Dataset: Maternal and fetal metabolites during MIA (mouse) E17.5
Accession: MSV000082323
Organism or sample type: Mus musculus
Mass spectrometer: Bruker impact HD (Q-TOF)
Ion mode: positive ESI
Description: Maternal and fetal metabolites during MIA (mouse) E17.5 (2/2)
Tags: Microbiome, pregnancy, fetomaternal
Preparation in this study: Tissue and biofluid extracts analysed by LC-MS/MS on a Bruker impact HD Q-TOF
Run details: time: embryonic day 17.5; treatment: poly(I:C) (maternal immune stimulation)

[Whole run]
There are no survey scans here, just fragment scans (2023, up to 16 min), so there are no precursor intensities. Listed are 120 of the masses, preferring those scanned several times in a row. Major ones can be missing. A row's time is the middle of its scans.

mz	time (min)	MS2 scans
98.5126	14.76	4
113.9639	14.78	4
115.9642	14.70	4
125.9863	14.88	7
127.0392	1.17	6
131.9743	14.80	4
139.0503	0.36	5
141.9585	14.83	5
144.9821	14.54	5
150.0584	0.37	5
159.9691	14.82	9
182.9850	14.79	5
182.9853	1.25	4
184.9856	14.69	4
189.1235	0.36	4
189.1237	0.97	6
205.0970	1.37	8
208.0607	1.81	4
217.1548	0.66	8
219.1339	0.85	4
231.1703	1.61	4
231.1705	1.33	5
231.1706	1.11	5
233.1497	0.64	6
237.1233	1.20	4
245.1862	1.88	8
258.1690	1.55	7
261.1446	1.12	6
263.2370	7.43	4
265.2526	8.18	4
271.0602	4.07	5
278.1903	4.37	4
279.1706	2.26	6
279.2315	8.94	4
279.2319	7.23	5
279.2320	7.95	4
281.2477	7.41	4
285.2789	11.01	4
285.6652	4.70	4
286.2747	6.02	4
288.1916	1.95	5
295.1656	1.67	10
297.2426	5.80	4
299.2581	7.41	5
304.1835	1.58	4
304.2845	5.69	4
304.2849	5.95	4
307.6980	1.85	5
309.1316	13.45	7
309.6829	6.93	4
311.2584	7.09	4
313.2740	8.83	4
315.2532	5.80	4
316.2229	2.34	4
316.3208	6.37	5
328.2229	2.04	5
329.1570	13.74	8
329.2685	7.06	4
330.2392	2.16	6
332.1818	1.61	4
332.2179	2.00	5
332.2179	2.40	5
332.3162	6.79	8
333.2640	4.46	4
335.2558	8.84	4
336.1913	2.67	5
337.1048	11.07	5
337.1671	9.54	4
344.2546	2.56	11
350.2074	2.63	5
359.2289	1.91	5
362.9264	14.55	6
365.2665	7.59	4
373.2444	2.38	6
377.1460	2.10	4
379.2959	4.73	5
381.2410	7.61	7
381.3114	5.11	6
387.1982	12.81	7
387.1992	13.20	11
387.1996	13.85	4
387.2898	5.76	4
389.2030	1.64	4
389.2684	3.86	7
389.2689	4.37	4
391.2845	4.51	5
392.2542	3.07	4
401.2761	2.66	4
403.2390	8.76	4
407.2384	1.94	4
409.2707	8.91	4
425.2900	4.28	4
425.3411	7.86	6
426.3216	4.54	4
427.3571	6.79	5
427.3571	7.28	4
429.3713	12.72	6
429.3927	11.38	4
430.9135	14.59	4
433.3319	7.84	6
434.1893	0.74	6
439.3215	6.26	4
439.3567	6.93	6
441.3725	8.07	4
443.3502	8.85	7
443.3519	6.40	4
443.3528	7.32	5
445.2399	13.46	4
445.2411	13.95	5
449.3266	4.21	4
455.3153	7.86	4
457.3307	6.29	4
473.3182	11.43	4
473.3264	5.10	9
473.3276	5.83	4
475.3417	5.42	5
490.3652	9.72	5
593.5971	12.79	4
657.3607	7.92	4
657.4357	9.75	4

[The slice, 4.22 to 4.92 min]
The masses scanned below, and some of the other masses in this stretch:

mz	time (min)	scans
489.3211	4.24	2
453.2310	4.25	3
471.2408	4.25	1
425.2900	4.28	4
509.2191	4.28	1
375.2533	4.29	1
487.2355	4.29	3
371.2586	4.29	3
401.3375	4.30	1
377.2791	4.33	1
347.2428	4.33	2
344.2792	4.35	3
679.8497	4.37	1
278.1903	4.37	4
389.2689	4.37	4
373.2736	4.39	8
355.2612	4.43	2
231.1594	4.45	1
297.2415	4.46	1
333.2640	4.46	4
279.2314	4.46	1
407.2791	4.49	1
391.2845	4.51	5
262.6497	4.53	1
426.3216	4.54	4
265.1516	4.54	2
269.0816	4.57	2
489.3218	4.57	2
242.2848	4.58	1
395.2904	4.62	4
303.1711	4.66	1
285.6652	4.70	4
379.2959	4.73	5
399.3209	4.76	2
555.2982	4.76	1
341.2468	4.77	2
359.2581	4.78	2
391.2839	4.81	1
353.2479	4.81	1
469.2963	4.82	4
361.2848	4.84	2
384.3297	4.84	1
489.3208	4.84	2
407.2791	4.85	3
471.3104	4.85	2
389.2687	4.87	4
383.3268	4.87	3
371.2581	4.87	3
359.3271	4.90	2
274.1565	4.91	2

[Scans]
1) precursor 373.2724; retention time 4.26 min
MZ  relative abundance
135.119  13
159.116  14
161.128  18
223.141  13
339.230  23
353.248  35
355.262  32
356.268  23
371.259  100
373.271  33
Ion formula C24H37O3+; adduct and structure open. This scan alone may not settle the call.

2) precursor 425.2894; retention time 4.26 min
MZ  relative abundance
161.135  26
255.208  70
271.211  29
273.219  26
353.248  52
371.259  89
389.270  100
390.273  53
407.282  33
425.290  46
Neutral losses: 2 H2O to 389.270, 3 H2O to 371.259. No formula scored well. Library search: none.

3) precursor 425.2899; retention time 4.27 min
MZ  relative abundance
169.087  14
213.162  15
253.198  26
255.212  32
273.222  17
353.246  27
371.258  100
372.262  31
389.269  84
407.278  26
C24H41O6+; most likely C24H40O6 as [M+H]+. No structure assigned.
Peak assignments:
169.087 C9H13O3+
273.222 C19H29O+
353.246 C24H33O2+
371.258 C24H35O3+ (3 H2O lost)
389.269 C24H37O4+ (2 H2O lost)
407.278 C24H39O5+ (H2O lost)

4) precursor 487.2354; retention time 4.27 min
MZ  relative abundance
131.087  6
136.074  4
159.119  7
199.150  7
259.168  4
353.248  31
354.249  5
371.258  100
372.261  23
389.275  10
Best ion formula, uncertain: C24H39O8S+. This scan alone may not settle the call. Some main peaks are unassigned, so the spectrum may be mixed.

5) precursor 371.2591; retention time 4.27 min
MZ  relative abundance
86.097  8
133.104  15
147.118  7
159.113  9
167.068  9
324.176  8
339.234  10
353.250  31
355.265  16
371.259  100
Neutral losses: H2O to 353.250, CH4O to 339.234. By mass alone: 147.118 C11H15+, 86.097 C5H12N+. Commonly read as 86.097 (leucine or isoleucine immonium), though other structures fit. No formula scored well. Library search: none.

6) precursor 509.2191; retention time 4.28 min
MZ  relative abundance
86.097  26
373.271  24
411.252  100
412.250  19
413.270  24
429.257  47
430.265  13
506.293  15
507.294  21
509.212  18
By mass alone: 86.097 C5H12N+. No formula scored well. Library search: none.

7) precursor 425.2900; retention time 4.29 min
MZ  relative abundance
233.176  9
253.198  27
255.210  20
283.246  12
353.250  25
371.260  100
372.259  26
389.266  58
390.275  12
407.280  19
C24H41O6+; most likely C24H40O6 as [M+H]+. No structure assigned. Class: Steroids and steroid derivatives.
Peak assignments:
233.176 C12H25O4+
353.250 C24H33O2+
371.260 C24H35O3+ (3 H2O lost)
389.266 C24H37O4+ (2 H2O lost)
407.280 C24H39O5+ (H2O lost)

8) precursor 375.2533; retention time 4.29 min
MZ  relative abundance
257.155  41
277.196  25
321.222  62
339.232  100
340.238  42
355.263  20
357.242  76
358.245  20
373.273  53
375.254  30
Ion formula C23H35O4+; adduct and structure open. Class: Steroids and steroid derivatives.
Peak assignments:
257.155 C17H21O2+
277.196 C21H25+
321.222 C23H29O+ (3 H2O lost)
339.232 C23H31O2+ (2 H2O lost)
357.242 C23H33O3+ (H2O lost)
375.254 precursor

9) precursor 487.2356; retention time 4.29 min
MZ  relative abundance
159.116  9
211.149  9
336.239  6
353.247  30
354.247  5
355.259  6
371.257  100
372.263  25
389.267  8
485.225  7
Best ion formula, uncertain: C24H39O8S+. This scan alone may not settle the call. Some main peaks are unassigned, so the spectrum may be mixed.

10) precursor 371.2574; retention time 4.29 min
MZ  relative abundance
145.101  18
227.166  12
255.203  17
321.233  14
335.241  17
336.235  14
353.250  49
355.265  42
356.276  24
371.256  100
Ion formula C24H35O3+; adduct and structure open. Possibly formed in the source.

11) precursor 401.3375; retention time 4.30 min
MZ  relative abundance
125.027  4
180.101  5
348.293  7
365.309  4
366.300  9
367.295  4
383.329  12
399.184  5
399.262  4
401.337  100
Neutral losses: H2O to 383.329, H2O + NH3 to 366.300. Candidate ion formulas, none certain: C22H45N2O4+ 0.82. If right, neutral C22H44N2O4, [M+H]+. Assuming C22H45N2O4+: peaks explained: 383.329 C22H43N2O3+, 367.295 C21H39N2O3+, 366.300 C22H40NO3+, 348.293 C22H38NO2+, 180.101 C10H14NO2+. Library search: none.

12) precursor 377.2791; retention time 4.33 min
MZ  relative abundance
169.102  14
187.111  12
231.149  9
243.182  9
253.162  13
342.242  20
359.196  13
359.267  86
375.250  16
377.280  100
C22H37N2O3+; most likely C22H36N2O3 as [M+H]+. No structure assigned.
Peak assignments:
169.102 C13H13+
187.111 C13H15O+
231.149 C14H19N2O+
342.242 C22H32NO2+ (H2O + NH3 lost)
359.267 C22H35N2O2+ (H2O lost)
377.280 precursor

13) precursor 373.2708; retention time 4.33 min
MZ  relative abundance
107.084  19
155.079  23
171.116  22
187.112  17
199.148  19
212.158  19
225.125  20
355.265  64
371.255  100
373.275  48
Ion formula C24H37O3+; adduct and structure open. This scan alone may not settle the call.

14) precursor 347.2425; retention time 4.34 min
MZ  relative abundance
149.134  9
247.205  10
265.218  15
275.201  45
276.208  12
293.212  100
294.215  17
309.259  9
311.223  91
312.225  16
C18H35O6+; most likely C18H34O6 as [M+H]+. No structure assigned.
Structure candidates for C18H34O6 [M+H]+, most likely first:
Phloionic acid, O=C(O)CCCCCCCC(O)C(O)CCCCCCCC(=O)O, p=0.46
13-(2,3-dihydroxycyclopentyl)-6,7-dihydroxytridecanoic acid, O=C(O)CCCCC(O)C(O)CCCCCCC1CCC(O)C1O, p=0.03
none of these, p=0.51
Peak assignments:
149.134 C11H17+
247.205 C17H27O+
265.218 C17H29O2+
275.201 C18H27O2+
293.212 C18H29O3+ (3 H2O lost)
311.223 C18H31O4+ (2 H2O lost)

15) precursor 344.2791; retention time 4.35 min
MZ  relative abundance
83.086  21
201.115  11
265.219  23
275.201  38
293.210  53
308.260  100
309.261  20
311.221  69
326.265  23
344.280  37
Ion formula C19H38NO4+; adduct and structure open. Some main peaks are unassigned, so the spectrum may be mixed.

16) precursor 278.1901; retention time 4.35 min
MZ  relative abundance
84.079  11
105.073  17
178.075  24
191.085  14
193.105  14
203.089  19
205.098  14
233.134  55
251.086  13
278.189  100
Ion formula C20H24N+; adduct and structure open.

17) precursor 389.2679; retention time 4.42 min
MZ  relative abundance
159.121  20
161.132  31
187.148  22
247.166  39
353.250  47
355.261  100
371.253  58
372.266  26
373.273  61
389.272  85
Ion formula C24H37O4+; adduct and structure open.

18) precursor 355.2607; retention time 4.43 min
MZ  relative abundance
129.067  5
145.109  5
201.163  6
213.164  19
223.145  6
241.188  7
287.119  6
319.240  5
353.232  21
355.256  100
Neutral losses: 2 H2O to 319.240. No formula scored well. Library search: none.

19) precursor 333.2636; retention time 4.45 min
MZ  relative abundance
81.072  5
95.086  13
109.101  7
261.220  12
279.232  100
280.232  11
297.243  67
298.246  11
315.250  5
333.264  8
C18H37O5+; most likely C18H36O5 as [M+H]+. No structure assigned.
Peak assignments:
95.086 C7H11+
109.101 C8H13+
261.220 C18H29O+
279.232 C18H31O2+ (3 H2O lost)
297.243 C18H33O3+ (2 H2O lost)
333.264 precursor

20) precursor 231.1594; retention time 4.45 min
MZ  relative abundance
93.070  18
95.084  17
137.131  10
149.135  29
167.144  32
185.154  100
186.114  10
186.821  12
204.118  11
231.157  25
C12H23O4+; most likely C12H22O4 as [M+H]+. No structure assigned.
Peak assignments:
93.070 C7H9+
95.084 C7H11+
167.144 C11H19O+ (CH2O2 + H2O lost)
185.154 C11H21O2+ (CH2O2 lost)

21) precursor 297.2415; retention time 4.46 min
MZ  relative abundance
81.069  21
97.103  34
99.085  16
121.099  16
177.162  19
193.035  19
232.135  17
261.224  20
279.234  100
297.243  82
Ion formula C18H33O3+; adduct and structure open.

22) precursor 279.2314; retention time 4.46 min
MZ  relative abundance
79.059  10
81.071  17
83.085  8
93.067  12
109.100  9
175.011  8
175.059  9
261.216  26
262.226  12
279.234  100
Best ion formula, uncertain: C18H31O2+.

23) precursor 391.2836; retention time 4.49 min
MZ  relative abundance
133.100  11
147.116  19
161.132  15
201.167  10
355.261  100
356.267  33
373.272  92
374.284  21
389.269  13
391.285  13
Ion formula C24H39O4+; adduct and structure open.
Structure candidates, most likely first:
3beta-Hydroxy-11-oxo-5beta-cholan-24-oic Acid, CC(CCC(=O)O)C1CCC2C3CCC4CC(O)CCC4(C)C3C(=O)CC12C as [M+H]+, p=0.06
cholic acid, CC(CCC(=O)O)C1CCC2C3C(O)CC4CC(O)CCC4(C)C3CC(O)C12C as [M+H-H2O]+, p=0.04
3a,7k-chenodeoxy-cholic-acid, CC(CCC(=O)O)C1CCC2C3C(=O)CC4CC(O)CCC4(C)C3CCC12C as [M+H]+, p=0.04
none of these, p=0.86
Peak assignments:
133.100 C10H13+
147.116 C11H15+
161.132 C12H17+
355.261 C24H35O2+ (2 H2O lost)
373.272 C24H37O3+ (H2O lost)
391.285 precursor

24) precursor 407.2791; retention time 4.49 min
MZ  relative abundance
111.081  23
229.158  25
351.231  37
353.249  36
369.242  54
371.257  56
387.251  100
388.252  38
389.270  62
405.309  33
Ion formula C24H39O5+; adduct and structure open. Possibly formed in the source.

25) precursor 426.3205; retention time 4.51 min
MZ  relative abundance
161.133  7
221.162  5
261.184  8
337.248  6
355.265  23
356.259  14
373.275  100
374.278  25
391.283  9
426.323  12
[M+NH4]+ of C24H40O5; probably cholic acid, CC(CCC(=O)O)C1CCC2C3C(O)CC4CC(O)CCC4(C)C3CC(O)C12C or a near isomer. Class: Steroids and steroid derivatives.
Structure candidates for C24H40O5 [M+NH4]+, most likely first:
cholic acid, CC(CCC(=O)O)C1CCC2C3C(O)CC4CC(O)CCC4(C)C3CC(O)C12C, p=0.35
Muricholic acid, CC(CCC(=O)O)C1CCC2C3C(O)C(O)C4CC(O)CCC4(C)C3CCC12C, p=0.16
1,3,12-Trihydroxycholan-24-oic acid, CC(CCC(=O)O)C1CCC2C3CCC4CC(O)CC(O)C4(C)C3CC(O)C12C, p=0.05
avicholic acid, CC(CCC(=O)O)C1C(O)CC2C3C(O)CC4CC(O)CCC4(C)C3CCC21C, p=0.04
6a,12a-Dihydroxylithocholic acid, CC(CCC(=O)O)C1CCC2C3CC(O)C4CC(O)CCC4(C)C3CC(O)C12C, p=0.04
none of these, p=0.36
Peak assignments:
161.133 C12H17+
355.265 C24H35O2+
356.259 C23H34NO2+
373.275 C24H37O3+ (2 H2O + NH3 lost)
391.283 C24H39O4+ (H2O + NH3 lost)
426.323 precursor

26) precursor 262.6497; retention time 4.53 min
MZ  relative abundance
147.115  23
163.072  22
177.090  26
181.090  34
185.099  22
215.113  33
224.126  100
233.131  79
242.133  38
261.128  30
No formula scored well. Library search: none.

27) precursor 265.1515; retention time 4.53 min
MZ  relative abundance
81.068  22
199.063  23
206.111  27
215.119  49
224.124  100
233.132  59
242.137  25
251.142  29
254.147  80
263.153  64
No formula scored well. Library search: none.

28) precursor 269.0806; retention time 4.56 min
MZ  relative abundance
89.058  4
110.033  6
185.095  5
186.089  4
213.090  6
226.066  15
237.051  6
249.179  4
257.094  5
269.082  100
Best ion formula, uncertain: C16H13O4+.

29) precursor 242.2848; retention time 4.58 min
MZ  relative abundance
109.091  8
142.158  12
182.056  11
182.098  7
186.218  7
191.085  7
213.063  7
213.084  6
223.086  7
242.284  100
Ion formula C16H36N+; adduct and structure open.

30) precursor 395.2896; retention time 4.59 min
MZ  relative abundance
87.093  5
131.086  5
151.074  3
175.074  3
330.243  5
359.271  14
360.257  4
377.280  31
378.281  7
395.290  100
Neutral losses: H2O to 377.280, 2 H2O to 359.271. Candidate ion formulas, none certain: C22H39N2O4+ 0.95. If right, neutral C22H38N2O4, [M+H]+. Assuming C22H39N2O4+: assigned ions: 377.280 C22H37N2O3+, 360.257 C22H34NO3+, 359.271 C22H35N2O2+, 330.243 C21H32NO2+, 175.074 C11H11O2+, 131.086 C10H11+. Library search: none.

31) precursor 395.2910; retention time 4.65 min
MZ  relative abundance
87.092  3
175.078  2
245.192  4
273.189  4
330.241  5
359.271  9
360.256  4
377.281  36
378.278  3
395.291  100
C22H39N2O4+ fits the precursor's mass; [M+H]+ of C22H38N2O4. Structure not assigned.
Peak assignments:
87.092 C4H11N2+
245.192 C17H25O+
330.241 C21H32NO2+
359.271 C22H35N2O2+ (2 H2O lost)
360.256 C22H34NO3+ (H2O + NH3 lost)
377.281 C22H37N2O3+ (H2O lost)
395.291 precursor

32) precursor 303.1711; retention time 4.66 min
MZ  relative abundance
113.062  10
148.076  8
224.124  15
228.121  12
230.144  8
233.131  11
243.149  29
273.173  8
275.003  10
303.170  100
Best ion formula, uncertain: C17H23N2O3+. This scan alone may not settle the call.

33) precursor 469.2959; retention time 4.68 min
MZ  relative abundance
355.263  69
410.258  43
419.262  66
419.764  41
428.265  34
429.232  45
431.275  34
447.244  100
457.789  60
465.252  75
No formula scored well. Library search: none.

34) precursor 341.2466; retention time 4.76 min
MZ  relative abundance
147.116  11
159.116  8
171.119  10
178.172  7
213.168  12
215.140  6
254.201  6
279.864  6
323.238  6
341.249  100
Best ion formula, uncertain: C23H33O2+.

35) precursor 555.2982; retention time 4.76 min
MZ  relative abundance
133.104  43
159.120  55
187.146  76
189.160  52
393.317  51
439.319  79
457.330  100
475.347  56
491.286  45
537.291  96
Best ion formula, uncertain: C29H47O8S+.
Peak assignments:
133.104 C7H17S+
159.120 C9H19S+
457.330 C29H45O4+ (H2O4S lost)
491.286 C28H43O5S+ (CH2O2 + H2O lost)
537.291 C29H45O7S+ (H2O lost)

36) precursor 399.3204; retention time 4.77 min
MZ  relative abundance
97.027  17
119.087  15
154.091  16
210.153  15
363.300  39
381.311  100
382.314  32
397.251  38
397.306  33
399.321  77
Neutral losses: H2O to 381.311, 2 H2O to 363.300. By mass alone: 119.087 C9H11+. No formula scored well. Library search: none.

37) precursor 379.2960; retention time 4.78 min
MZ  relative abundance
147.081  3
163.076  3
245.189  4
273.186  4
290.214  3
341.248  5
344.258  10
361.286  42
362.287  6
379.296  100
C22H39N2O3+; most likely C22H38N2O3 as [M+H]+. No structure assigned.
Peak assignments:
147.081 C10H11O+
163.076 C10H11O2+
245.189 C17H25O+
290.214 C18H28NO2+ (C4H11NO lost)
344.258 C22H34NO2+ (H2O + NH3 lost)
361.286 C22H37N2O2+ (H2O lost)
379.296 precursor

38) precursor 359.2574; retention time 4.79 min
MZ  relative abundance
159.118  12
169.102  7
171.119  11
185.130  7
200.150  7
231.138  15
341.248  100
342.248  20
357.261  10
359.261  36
Ion formula C23H35O3+; adduct and structure open. Class: Steroids and steroid derivatives.
Peak assignments:
159.118 C12H15+
169.102 C13H13+
231.138 C15H19O2+
341.248 C23H33O2+ (H2O lost)
359.261 precursor

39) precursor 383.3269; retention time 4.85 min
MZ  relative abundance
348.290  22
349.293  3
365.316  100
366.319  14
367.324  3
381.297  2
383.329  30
C22H43N2O3+; most likely C22H42N2O3 as [M+H]+. No structure assigned.
Peak assignments:
348.290 C22H38NO2+ (H2O + NH3 lost)
365.316 C22H41N2O2+ (H2O lost)
383.329 precursor

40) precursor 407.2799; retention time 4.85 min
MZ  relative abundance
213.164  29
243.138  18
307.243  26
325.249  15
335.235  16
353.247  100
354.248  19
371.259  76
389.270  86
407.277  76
Formula C24H38O5, ion [M+H]+. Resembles 3-alpha-7-beta-12-keto (CC(CCC(=O)O)C1CCC2C3C(O)CC4CC(O)CCC4(C)C3CC(=O)C12C) but not peak for peak; possibly an isomer. Compound class: Lipids and lipid-like molecules / Steroids and steroid derivatives.
Peak assignments:
213.164 C16H21+
307.243 C23H31+
335.235 C24H31O+
353.247 C24H33O2+ (3 H2O lost)
371.259 C24H35O3+ (2 H2O lost)
389.270 C24H37O4+ (H2O lost)
407.277 precursor

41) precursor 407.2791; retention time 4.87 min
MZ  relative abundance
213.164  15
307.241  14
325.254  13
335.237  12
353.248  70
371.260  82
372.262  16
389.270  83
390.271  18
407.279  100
Tentative: 3-alpha-7-beta-12-keto (C24H38O5, [M+H]+), CC(CCC(=O)O)C1CCC2C3C(O)CC4CC(O)CCC4(C)C3CC(=O)C12C, or a close isomer. Belongs to Lipids and lipid-like molecules > Steroids and steroid derivatives.
Peak assignments:
213.164 C16H21+
307.241 C23H31+
325.254 C23H33O+
335.237 C24H31O+
353.248 C24H33O2+ (3 H2O lost)
371.260 C24H35O3+ (2 H2O lost)
389.270 C24H37O4+ (H2O lost)
407.279 precursor

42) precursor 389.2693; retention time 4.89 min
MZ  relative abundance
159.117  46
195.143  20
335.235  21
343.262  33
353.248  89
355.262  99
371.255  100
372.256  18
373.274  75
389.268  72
Ion formula C24H37O4+; adduct and structure open. Class: Steroids and steroid derivatives.
Peak assignments:
159.117 C12H15+
335.235 C24H31O+ (3 H2O lost)
343.262 C23H35O2+ (CH2O2 lost)
353.248 C24H33O2+ (2 H2O lost)
371.255 C24H35O3+ (H2O lost)
389.268 precursor

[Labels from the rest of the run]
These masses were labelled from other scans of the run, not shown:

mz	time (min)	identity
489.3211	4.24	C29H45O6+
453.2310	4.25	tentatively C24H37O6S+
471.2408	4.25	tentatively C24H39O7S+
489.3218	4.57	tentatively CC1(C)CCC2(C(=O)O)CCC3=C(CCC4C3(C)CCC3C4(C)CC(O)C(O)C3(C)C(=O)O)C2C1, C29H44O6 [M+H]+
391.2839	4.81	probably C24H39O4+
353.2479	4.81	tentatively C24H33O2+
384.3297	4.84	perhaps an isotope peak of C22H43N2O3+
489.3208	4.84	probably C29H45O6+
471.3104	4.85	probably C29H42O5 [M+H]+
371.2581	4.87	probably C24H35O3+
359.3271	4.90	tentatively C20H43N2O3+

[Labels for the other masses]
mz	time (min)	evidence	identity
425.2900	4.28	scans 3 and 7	probably C24H40O6 [M+H]+
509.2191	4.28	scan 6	unassigned
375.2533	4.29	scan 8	C23H35O4+
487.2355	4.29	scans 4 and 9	tentatively C24H39O8S+ (the spectrum may be mixed)
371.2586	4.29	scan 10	probably C24H35O3+
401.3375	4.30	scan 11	unassigned
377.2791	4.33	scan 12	probably C22H36N2O3 [M+H]+
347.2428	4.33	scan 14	probably C18H34O6 [M+H]+
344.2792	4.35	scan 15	probably C19H38NO4+ (the spectrum may be mixed)
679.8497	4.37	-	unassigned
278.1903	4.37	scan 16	probably C20H24N+
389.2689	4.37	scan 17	probably C24H37O4+
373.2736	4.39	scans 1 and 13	probably C24H37O3+
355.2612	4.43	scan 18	unassigned
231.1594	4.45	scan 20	probably C12H22O4 [M+H]+
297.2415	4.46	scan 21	probably C18H33O3+
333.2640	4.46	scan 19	probably C18H36O5 [M+H]+
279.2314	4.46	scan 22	tentatively C18H31O2+
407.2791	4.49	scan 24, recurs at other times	probably C24H39O5+ (perhaps background, or a peak's tail)
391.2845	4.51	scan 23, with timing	probably [M+H-H2O]+ of the molecule that gives 426.3216 (likely cholic acid or an isomer)
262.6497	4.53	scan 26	unassigned
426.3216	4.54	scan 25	likely cholic acid or an isomer, C24H40O5 [M+NH4]+
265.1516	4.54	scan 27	unassigned
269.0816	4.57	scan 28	tentatively C16H13O4+
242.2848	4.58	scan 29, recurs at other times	probably C16H36N+ (perhaps background, or a peak's tail)
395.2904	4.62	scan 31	probably C22H38N2O4 [M+H]+
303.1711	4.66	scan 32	tentatively C17H23N2O3+
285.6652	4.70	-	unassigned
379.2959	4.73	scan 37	probably C22H38N2O3 [M+H]+
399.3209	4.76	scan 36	unassigned
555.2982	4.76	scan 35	tentatively C29H47O8S+
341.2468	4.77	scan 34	tentatively C23H33O2+
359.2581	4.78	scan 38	C23H35O3+
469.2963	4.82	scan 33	unassigned
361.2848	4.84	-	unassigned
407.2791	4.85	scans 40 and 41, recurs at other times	tentatively 3-alpha-7-beta-12-keto or an isomer, C24H38O5 [M+H]+ (perhaps background, or a peak's tail)
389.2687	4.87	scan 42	C24H37O4+
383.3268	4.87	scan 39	probably C22H42N2O3 [M+H]+
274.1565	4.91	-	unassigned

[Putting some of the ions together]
- At 4.54 min, 2 masses probably come from one molecule, likely cholic acid or an isomer (C24H40O5): 426.3216 [M+NH4]+ and 391.2845 [M+H-H2O]+.